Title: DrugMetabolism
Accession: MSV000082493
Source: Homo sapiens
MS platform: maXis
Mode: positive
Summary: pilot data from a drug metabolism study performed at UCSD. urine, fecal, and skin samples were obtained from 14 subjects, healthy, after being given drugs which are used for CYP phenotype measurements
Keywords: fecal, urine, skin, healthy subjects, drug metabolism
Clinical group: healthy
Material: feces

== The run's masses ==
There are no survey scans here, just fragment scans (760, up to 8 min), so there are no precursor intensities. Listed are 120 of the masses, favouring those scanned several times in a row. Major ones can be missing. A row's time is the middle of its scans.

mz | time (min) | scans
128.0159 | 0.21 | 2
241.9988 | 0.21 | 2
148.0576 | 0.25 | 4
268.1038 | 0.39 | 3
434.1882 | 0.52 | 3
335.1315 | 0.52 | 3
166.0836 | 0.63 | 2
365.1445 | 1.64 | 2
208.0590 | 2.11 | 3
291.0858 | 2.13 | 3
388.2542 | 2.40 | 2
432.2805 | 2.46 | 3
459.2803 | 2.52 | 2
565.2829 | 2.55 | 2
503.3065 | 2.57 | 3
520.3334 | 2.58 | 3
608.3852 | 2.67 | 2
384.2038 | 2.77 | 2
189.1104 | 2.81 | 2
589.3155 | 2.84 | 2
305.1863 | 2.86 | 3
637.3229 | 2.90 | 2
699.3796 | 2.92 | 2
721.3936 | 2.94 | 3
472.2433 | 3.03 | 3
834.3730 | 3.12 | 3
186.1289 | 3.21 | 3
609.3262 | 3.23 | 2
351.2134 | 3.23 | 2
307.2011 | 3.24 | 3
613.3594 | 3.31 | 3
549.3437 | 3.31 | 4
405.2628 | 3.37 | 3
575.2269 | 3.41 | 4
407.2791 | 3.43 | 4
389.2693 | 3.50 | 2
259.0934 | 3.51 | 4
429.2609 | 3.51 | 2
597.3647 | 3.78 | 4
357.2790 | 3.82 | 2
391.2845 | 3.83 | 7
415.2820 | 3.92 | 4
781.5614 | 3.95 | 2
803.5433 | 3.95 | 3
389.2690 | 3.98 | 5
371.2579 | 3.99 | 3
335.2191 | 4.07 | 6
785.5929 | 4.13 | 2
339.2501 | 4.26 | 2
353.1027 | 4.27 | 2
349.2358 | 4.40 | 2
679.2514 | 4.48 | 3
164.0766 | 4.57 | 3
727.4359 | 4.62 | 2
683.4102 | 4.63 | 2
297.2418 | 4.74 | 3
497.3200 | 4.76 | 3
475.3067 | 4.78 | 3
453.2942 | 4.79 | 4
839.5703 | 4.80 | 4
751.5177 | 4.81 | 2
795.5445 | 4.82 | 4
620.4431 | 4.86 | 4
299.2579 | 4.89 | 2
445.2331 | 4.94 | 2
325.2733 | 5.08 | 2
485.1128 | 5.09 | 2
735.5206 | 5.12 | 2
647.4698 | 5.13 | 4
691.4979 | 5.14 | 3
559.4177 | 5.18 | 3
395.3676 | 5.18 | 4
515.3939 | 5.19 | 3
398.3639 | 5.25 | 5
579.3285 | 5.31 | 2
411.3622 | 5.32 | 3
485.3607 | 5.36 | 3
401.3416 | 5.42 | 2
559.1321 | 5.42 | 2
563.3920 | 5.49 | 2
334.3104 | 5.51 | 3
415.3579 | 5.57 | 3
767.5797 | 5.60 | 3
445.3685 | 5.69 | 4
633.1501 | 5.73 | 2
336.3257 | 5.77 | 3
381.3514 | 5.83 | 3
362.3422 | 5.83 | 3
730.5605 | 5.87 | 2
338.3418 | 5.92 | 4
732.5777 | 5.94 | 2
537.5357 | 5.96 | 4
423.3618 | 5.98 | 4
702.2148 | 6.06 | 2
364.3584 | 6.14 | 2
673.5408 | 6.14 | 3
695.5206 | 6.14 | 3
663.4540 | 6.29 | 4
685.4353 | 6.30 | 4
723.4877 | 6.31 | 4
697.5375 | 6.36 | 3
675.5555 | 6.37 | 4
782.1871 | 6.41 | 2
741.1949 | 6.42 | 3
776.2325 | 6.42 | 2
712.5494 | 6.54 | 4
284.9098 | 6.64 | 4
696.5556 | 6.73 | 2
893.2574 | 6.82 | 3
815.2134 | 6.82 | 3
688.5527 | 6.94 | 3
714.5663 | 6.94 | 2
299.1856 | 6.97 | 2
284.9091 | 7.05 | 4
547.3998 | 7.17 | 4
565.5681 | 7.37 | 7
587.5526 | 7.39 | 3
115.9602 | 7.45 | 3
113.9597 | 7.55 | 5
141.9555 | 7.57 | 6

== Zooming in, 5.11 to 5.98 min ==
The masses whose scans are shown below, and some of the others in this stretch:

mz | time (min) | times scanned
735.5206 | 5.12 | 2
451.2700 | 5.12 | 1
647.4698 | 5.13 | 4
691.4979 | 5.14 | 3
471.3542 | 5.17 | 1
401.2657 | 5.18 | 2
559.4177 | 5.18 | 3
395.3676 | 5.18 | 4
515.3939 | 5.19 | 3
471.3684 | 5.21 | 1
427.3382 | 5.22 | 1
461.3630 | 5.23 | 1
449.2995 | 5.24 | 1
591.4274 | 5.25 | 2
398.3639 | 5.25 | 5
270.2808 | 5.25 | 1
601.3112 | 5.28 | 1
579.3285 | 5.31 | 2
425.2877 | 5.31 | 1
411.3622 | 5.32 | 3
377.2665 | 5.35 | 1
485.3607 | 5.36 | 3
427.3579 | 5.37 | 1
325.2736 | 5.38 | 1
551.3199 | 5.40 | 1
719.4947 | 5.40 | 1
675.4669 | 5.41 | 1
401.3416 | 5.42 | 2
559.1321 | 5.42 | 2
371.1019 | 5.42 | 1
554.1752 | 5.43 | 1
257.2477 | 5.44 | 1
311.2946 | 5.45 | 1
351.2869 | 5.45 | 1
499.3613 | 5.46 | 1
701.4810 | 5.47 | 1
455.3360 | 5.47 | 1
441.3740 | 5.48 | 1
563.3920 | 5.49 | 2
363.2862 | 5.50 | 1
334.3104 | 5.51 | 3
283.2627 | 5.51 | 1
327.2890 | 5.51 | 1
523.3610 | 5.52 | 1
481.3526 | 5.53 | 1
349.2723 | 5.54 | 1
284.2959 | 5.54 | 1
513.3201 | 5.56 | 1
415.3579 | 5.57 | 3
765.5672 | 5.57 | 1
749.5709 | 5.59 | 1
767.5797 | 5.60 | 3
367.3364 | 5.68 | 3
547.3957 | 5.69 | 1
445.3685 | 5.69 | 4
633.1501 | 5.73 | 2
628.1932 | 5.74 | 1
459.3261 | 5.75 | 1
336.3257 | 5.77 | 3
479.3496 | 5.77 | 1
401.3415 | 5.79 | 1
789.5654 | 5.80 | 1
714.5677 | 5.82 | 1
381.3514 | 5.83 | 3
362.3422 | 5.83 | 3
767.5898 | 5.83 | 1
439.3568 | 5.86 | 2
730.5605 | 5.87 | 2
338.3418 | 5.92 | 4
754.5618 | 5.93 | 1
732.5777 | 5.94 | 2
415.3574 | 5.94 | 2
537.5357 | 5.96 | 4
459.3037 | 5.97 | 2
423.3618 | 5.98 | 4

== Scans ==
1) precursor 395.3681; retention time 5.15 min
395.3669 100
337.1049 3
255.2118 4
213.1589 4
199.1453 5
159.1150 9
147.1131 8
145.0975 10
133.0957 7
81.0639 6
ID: Best ion formula, uncertain: C29H47+. This scan alone may not settle the call.

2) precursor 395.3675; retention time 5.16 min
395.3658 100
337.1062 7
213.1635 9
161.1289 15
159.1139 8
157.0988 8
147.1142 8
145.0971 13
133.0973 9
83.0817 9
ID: Best ion formula, uncertain: C29H47+.

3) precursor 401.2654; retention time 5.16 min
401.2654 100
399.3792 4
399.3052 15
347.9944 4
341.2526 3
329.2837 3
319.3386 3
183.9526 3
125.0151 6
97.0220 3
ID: Best ion formula, uncertain: C23H38NaO4+. Another ion of the same compound would help confirm this.

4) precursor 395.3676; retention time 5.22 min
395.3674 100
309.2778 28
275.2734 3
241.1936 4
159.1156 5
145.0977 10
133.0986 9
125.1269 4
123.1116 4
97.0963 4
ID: Best ion formula, uncertain: C29H47+. This scan alone may not settle the call.

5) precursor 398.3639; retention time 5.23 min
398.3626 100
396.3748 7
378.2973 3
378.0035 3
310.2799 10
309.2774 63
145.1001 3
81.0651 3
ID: Best ion formula, uncertain: C24H48NO3+. This scan alone may not settle the call. (p = 0.73).
Peak formulas, by exact mass: 398.3626 C24H48NO3+ precursor; 309.2774 C20H37O2+ (loss of C4H11NO); 145.1001 C11H13+

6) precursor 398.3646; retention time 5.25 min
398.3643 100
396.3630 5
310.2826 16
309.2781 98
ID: Best ion formula, uncertain: C24H48NO3+. (p = 0.53).
Peak formulas, by exact mass: 398.3643 C24H48NO3+ precursor; 309.2781 C20H37O2+ (loss of C4H11NO)

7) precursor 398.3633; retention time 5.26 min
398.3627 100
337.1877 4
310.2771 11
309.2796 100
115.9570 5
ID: Best ion formula, uncertain: C24H48NO3+. This scan alone may not settle the call. (p = 0.73).
Peak formulas, by exact mass: 398.3627 C24H48NO3+ precursor; 309.2796 C20H37O2+ (loss of C4H11NO)

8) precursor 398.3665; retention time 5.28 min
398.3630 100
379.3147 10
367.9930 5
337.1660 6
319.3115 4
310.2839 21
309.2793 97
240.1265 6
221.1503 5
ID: Best ion formula, uncertain: C24H48NO3+. This scan alone may not settle the call. (p = 0.72).
Peak formulas, by exact mass: 398.3630 C24H48NO3+ precursor; 309.2793 C20H37O2+ (loss of C4H11NO)

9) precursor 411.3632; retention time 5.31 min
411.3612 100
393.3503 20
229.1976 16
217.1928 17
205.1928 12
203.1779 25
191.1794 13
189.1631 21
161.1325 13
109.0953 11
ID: Likely formula C29H46O ([M+H]+, ion C29H47O+). (p = 0.81).
Peak formulas, by exact mass: 411.3612 C29H47O+ precursor; 393.3503 C29H45+ (loss of H2O); 217.1928 C16H25+; 205.1928 C15H25+; 203.1779 C15H23+; 191.1794 C14H23+; 189.1631 C14H21+; 161.1325 C12H17+
Candidates for C29H46O [M+H]+, with the chance of each: 29% CC1(C)CCC2CCC3(C)C(=CCC4C5(C)CCC(=O)C(C)(C)C5CCC43C)C2C1; 3% CC1CCC2(C)CCC3(C)C(=CCC4C5(C)CCC(=O)C(C)C5CCC43C)C2C1C; 68% something else

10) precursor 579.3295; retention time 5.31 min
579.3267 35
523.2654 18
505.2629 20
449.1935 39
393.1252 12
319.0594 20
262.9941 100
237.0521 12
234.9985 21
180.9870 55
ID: Likely formula C28H51O10P ([M+H]+, ion C28H52O10P+). Another ion of the same compound would help confirm this. (p = 0.76).
Peak formulas, by exact mass: 579.3267 C28H52O10P+ precursor; 523.2654 C24H44O10P+ (loss of C4H8); 449.1935 C20H34O9P+; 393.1252 C16H26O9P+; 234.9985 C7H8O7P+; 180.9870 C4H6O6P+

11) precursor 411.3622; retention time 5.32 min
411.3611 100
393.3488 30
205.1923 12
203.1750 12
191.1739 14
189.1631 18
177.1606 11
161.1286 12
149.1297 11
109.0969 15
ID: Composition C29H47O+; not identified further.

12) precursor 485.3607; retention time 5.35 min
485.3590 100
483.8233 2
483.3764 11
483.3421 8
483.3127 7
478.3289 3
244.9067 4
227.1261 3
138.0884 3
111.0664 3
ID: Best ion formula, uncertain: C29H50NaO4+. Another ion of the same compound would help confirm this.

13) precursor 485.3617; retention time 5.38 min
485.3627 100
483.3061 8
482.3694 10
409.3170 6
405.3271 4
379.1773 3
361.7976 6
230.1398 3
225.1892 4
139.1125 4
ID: Best ion formula, uncertain: C29H50NaO4+. Another ion of the same compound would help confirm this.

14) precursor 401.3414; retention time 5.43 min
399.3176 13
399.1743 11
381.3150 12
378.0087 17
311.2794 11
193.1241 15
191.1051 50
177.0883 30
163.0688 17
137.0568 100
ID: Best ion formula, uncertain: C27H45O2+. Some main peaks are unassigned, so the spectrum may be mixed.

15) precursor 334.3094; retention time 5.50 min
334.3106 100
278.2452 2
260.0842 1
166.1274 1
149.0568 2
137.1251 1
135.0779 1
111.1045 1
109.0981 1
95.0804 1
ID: Best ion formula, uncertain: C22H40NO+. This scan alone may not settle the call.

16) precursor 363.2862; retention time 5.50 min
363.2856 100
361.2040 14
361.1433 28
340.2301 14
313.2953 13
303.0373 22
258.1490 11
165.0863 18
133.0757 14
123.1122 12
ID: Best ion formula, uncertain: C21H40NaO3+. Another ion of the same compound would help confirm this.

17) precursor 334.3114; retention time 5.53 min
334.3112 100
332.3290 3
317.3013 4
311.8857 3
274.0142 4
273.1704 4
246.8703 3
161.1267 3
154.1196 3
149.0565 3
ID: Best ion formula, uncertain: C22H40NO+. This scan alone may not settle the call.

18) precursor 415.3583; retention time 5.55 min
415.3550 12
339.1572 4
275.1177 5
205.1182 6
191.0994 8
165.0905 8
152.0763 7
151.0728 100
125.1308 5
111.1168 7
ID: Best ion formula, uncertain: C28H47O2+. This scan alone may not settle the call. Some main peaks are unassigned, so the spectrum may be mixed.

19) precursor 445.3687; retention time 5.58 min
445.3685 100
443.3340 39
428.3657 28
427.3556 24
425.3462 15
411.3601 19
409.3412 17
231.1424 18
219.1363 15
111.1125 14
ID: Composition C29H49O3+; not identified further. This scan alone may not settle the call.

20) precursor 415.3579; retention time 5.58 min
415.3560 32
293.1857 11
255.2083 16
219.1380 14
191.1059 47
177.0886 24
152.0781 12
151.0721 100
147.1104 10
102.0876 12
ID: Best ion formula, uncertain: C28H47O2+. This scan alone may not settle the call.

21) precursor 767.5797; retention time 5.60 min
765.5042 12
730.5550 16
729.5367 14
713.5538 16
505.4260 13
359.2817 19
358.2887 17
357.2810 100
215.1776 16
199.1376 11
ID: Likely formula C48H78O7 ([M+H]+, ion C48H79O7+). This scan alone may not settle the call. (p = 0.74).
Peak formulas, by exact mass: 713.5538 C48H73O4+ (loss of 3 H2O); 505.4260 C32H57O4+; 357.2810 C24H37O2+; 215.1776 C16H23+
Candidates for C48H78O7 [M+H]+, with the chance of each: 12% CC(CCC(=O)OC1CCC2(C)C(C1)CC(O)C1C2CCC2(C)C(C(C)CCC(=O)O)CCC12)C1CCC2C3C(O)CC4CC(O)CCC4(C)C3CCC12C; 4% CC(CCC(=O)OC(=O)CCC(C)C1CCC2C3C(O)CC4CC(O)CCC4(C)C3CCC12C)C1CCC2C3C(O)CC4CC(O)CCC4(C)C3CCC12C; 3% CC(CCC(=O)OC1CCC2(C)C(CCC3C2CC(O)C2(C)C(C(C)CCC(=O)O)CCC32)C1)C1CCC2C3CCC4CC(O)CCC4(C)C3CC(O)C12C; 81% something else

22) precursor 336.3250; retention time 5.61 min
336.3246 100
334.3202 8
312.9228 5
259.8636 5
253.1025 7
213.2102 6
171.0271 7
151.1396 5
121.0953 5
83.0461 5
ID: Best ion formula, uncertain: C22H42NO+. This scan alone may not settle the call.

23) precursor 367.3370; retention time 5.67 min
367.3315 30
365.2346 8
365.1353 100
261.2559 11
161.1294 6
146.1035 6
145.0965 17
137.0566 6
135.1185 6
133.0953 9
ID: Best ion formula, uncertain: C27H43+. This scan alone may not settle the call. Some main peaks are unassigned, so the spectrum may be mixed.

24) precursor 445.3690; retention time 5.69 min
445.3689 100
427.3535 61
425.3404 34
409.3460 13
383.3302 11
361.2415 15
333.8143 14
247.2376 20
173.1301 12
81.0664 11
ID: Best ion formula, uncertain: C29H49O3+.

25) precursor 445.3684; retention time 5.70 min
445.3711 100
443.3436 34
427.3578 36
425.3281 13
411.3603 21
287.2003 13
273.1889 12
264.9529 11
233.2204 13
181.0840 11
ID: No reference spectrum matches. No formula scored well. Neutral losses: H2O to 427.3578.

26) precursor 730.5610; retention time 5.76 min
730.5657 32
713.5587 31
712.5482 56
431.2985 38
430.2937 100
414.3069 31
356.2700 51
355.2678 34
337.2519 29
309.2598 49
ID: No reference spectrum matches. No formula scored well. Neutral losses: H2O to 712.5482.

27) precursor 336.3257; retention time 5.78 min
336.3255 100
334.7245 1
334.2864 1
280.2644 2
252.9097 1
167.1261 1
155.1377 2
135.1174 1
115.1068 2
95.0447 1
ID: Best ion formula, uncertain: C22H42NO+. This scan alone may not settle the call.

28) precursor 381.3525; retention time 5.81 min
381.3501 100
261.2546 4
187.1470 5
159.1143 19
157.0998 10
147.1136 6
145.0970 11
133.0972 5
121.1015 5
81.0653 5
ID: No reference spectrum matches. No formula scored well. Fragments with one fitting formula: 121.1015 C9H13+.

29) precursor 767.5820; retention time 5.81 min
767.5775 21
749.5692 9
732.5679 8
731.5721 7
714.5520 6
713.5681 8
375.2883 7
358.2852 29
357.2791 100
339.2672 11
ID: Likely formula C48H78O7 ([M+H]+, ion C48H79O7+). (p = 0.83). Class: Steroids and steroid derivatives.
Peak formulas, by exact mass: 767.5775 C48H79O7+ precursor; 749.5692 C48H77O6+ (loss of H2O); 713.5681 C45H77O6+ (loss of C3H2O); 375.2883 C24H39O3+; 357.2791 C24H37O2+; 339.2672 C24H35O+
Candidates for C48H78O7 [M+H]+, with the chance of each: 9% CC(CCC(=O)OC(=O)CCC(C)C1CCC2C3C(O)CC4CC(O)CCC4(C)C3CCC12C)C1CCC2C3C(O)CC4CC(O)CCC4(C)C3CCC12C; 6% CC(CCC(=O)OC1CCC2(C)C(CCC3C2CC(O)C2(C)C(C(C)CCC(=O)O)CCC32)C1)C1CCC2C3C(O)CC4CC(O)CCC4(C)C3CCC12C; 6% CC(CCC(=O)OC1CCC2(C)C(C1)CC(O)C1C2CCC2(C)C(C(C)CCC(=O)O)CCC12)C1CCC2C3C(O)CC4CC(O)CCC4(C)C3CCC12C; 4% CC(CCC(=O)OC1CCC2(C)C(CCC3C2CC(O)C2(C)C(C(C)CCC(=O)O)CCC32)C1)C1CCC2C3CCC4CC(O)CCC4(C)C3CC(O)C12C; 4% CC(CCC(=O)O)C1CCC2C3C(O)CC4CC(OC(=O)CCC(C)C5CCC6C7CCC8CC(O)CCC8(C)C7CC(O)C56C)CCC4(C)C3CCC12C; 71% something else

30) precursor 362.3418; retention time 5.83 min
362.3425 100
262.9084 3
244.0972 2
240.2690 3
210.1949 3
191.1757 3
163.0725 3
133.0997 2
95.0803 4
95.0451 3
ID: Composition C24H44NO+; not identified further. This scan alone may not settle the call.

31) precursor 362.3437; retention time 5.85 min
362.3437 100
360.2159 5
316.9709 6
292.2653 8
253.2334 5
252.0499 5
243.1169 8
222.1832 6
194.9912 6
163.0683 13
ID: Best ion formula, uncertain: C24H44NO+. This scan alone may not settle the call.

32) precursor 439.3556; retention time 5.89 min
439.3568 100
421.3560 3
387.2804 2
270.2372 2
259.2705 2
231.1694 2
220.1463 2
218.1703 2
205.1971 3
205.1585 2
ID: Best ion formula, uncertain: C30H47O2+. This scan alone may not settle the call.

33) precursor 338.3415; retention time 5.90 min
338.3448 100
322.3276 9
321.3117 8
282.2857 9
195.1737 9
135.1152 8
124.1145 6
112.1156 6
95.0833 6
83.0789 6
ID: Best ion formula, uncertain: C22H44NO+.

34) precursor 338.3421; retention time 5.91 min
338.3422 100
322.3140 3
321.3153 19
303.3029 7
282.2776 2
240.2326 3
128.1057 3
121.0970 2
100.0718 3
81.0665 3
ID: Tentatively the lipid FA 22:1 amide (C22H43NO, [M+H]+). (p = 0.56).
Peak formulas, by exact mass: 338.3422 C22H44NO+ precursor; 321.3153 C22H41O+ (loss of NH3); 303.3029 C22H39+ (loss of H2O + NH3); 282.2776 C18H36NO+ (loss of C4H8); 240.2326 C15H30NO+ (loss of C7H14); 128.1057 C7H14NO+

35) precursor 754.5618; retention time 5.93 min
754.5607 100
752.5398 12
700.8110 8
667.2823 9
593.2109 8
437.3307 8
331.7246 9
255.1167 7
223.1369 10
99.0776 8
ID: Best ion formula, uncertain: C44H77NNaO7+. Another ion of the same compound would help confirm this.

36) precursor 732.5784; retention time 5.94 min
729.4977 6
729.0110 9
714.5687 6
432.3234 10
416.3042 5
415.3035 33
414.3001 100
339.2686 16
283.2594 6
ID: Likely formula C44H77NO7 ([M+H]+, ion C44H78NO7+). This scan alone may not settle the call. (p = 0.84).
Peak formulas, by exact mass: 714.5687 C44H76NO6+ (loss of H2O); 414.3001 C26H40NO3+; 339.2686 C24H35O+; 283.2594 C18H35O2+
Candidates for C44H77NO7 [M+H]+, with the chance of each: 13% CCCCCCC(O)CCCCCCCCCCC(=O)OC1CCC2(C)C(CCC3C2CC(O)C2(C)C(C(C)CCC(=O)NCC(=O)O)CCC32)C1 (in silico); 3% CCCCCCCCCCCCCCCC(O)CC(=O)OC1CCC2(C)C(CCC3C2CC(O)C2(C)C(C(C)CCC(=O)NCC(=O)O)CCC32)C1 (in silico); 84% something else

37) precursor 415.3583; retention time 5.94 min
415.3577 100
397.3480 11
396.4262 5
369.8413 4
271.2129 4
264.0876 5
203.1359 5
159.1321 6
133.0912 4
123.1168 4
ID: Best ion formula, uncertain: C28H47O2+. This scan alone may not settle the call.

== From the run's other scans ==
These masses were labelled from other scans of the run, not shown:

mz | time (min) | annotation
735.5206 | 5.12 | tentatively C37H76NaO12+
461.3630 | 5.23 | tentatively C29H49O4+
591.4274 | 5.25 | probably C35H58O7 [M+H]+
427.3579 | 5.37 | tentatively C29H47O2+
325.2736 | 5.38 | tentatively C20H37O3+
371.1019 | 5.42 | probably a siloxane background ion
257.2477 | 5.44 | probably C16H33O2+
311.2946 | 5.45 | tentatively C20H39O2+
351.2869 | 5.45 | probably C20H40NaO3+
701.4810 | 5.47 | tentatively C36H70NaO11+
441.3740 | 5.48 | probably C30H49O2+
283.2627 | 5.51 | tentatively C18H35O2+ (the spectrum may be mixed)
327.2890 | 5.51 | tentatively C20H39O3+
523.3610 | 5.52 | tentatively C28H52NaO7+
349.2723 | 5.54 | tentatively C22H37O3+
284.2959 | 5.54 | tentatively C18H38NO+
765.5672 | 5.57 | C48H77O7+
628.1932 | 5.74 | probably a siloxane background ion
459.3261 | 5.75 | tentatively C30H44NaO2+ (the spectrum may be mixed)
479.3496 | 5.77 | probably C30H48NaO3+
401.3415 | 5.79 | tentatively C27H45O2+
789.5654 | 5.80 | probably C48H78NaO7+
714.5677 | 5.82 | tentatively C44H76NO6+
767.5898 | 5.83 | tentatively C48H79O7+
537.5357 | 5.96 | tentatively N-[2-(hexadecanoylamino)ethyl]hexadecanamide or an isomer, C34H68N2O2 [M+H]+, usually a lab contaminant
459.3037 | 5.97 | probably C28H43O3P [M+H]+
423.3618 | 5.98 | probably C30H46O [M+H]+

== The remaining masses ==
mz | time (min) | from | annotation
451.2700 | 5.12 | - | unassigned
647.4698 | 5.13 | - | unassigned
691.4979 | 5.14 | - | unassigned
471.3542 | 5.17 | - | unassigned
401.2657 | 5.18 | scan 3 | tentatively C23H38NaO4+
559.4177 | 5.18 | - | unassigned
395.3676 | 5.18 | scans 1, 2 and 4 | tentatively C29H47+
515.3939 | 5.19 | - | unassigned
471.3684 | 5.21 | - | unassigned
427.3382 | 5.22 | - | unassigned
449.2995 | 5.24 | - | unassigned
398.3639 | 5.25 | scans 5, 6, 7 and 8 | tentatively C24H48NO3+
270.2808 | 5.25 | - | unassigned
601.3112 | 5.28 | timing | probably [M+Na]+ of the molecule that gives 579.3285 (C28H51O10P)
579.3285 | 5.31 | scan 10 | probably C28H51O10P [M+H]+
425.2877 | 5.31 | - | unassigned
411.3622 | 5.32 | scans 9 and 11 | probably C29H46O [M+H]+
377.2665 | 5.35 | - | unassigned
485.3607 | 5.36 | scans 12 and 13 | tentatively C29H50NaO4+
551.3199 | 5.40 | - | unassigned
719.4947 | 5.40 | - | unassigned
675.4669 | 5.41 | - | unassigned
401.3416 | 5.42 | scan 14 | tentatively C27H45O2+ (the spectrum may be mixed)
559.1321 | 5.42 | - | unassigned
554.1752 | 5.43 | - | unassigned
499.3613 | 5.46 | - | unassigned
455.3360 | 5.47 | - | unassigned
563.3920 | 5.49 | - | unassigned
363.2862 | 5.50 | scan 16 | tentatively C21H40NaO3+
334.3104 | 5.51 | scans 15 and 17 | tentatively C22H40NO+
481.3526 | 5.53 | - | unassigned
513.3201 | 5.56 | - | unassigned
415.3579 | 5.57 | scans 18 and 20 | tentatively C28H47O2+ (the spectrum may be mixed)
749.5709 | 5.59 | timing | probably [M+H-H2O]+ of the molecule that gives 767.5797 (C48H78O7)
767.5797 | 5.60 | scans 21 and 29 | probably C48H78O7 [M+H]+
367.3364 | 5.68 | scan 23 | tentatively C27H43+ (the spectrum may be mixed)
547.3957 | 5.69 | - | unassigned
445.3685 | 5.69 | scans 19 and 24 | probably C29H49O3+
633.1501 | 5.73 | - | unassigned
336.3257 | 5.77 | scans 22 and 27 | tentatively C22H42NO+
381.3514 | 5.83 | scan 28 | unassigned
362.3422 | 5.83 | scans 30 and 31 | probably C24H44NO+
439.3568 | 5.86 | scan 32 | tentatively C30H47O2+
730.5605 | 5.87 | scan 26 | unassigned
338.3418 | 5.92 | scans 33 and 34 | tentatively FA 22:1 amide, C22H43NO [M+H]+, usually a lab contaminant
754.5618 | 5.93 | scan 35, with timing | probably [M+Na]+ of the molecule that gives 732.5777 (C44H77NO7)
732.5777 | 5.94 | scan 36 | probably C44H77NO7 [M+H]+
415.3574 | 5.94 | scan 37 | tentatively C28H47O2+

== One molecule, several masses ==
- At 5.31 min, 2 masses probably come from one molecule, C28H51O10P: 579.3285 [M+H]+ and 601.3112 [M+Na]+.
- At 5.60 min, 2 masses probably come from one molecule, C48H78O7: 767.5797 [M+H]+ and 749.5709 [M+H-H2O]+.
- At 5.94 min, 2 masses probably come from one molecule, C44H77NO7: 732.5777 [M+H]+ and 754.5618 [M+Na]+.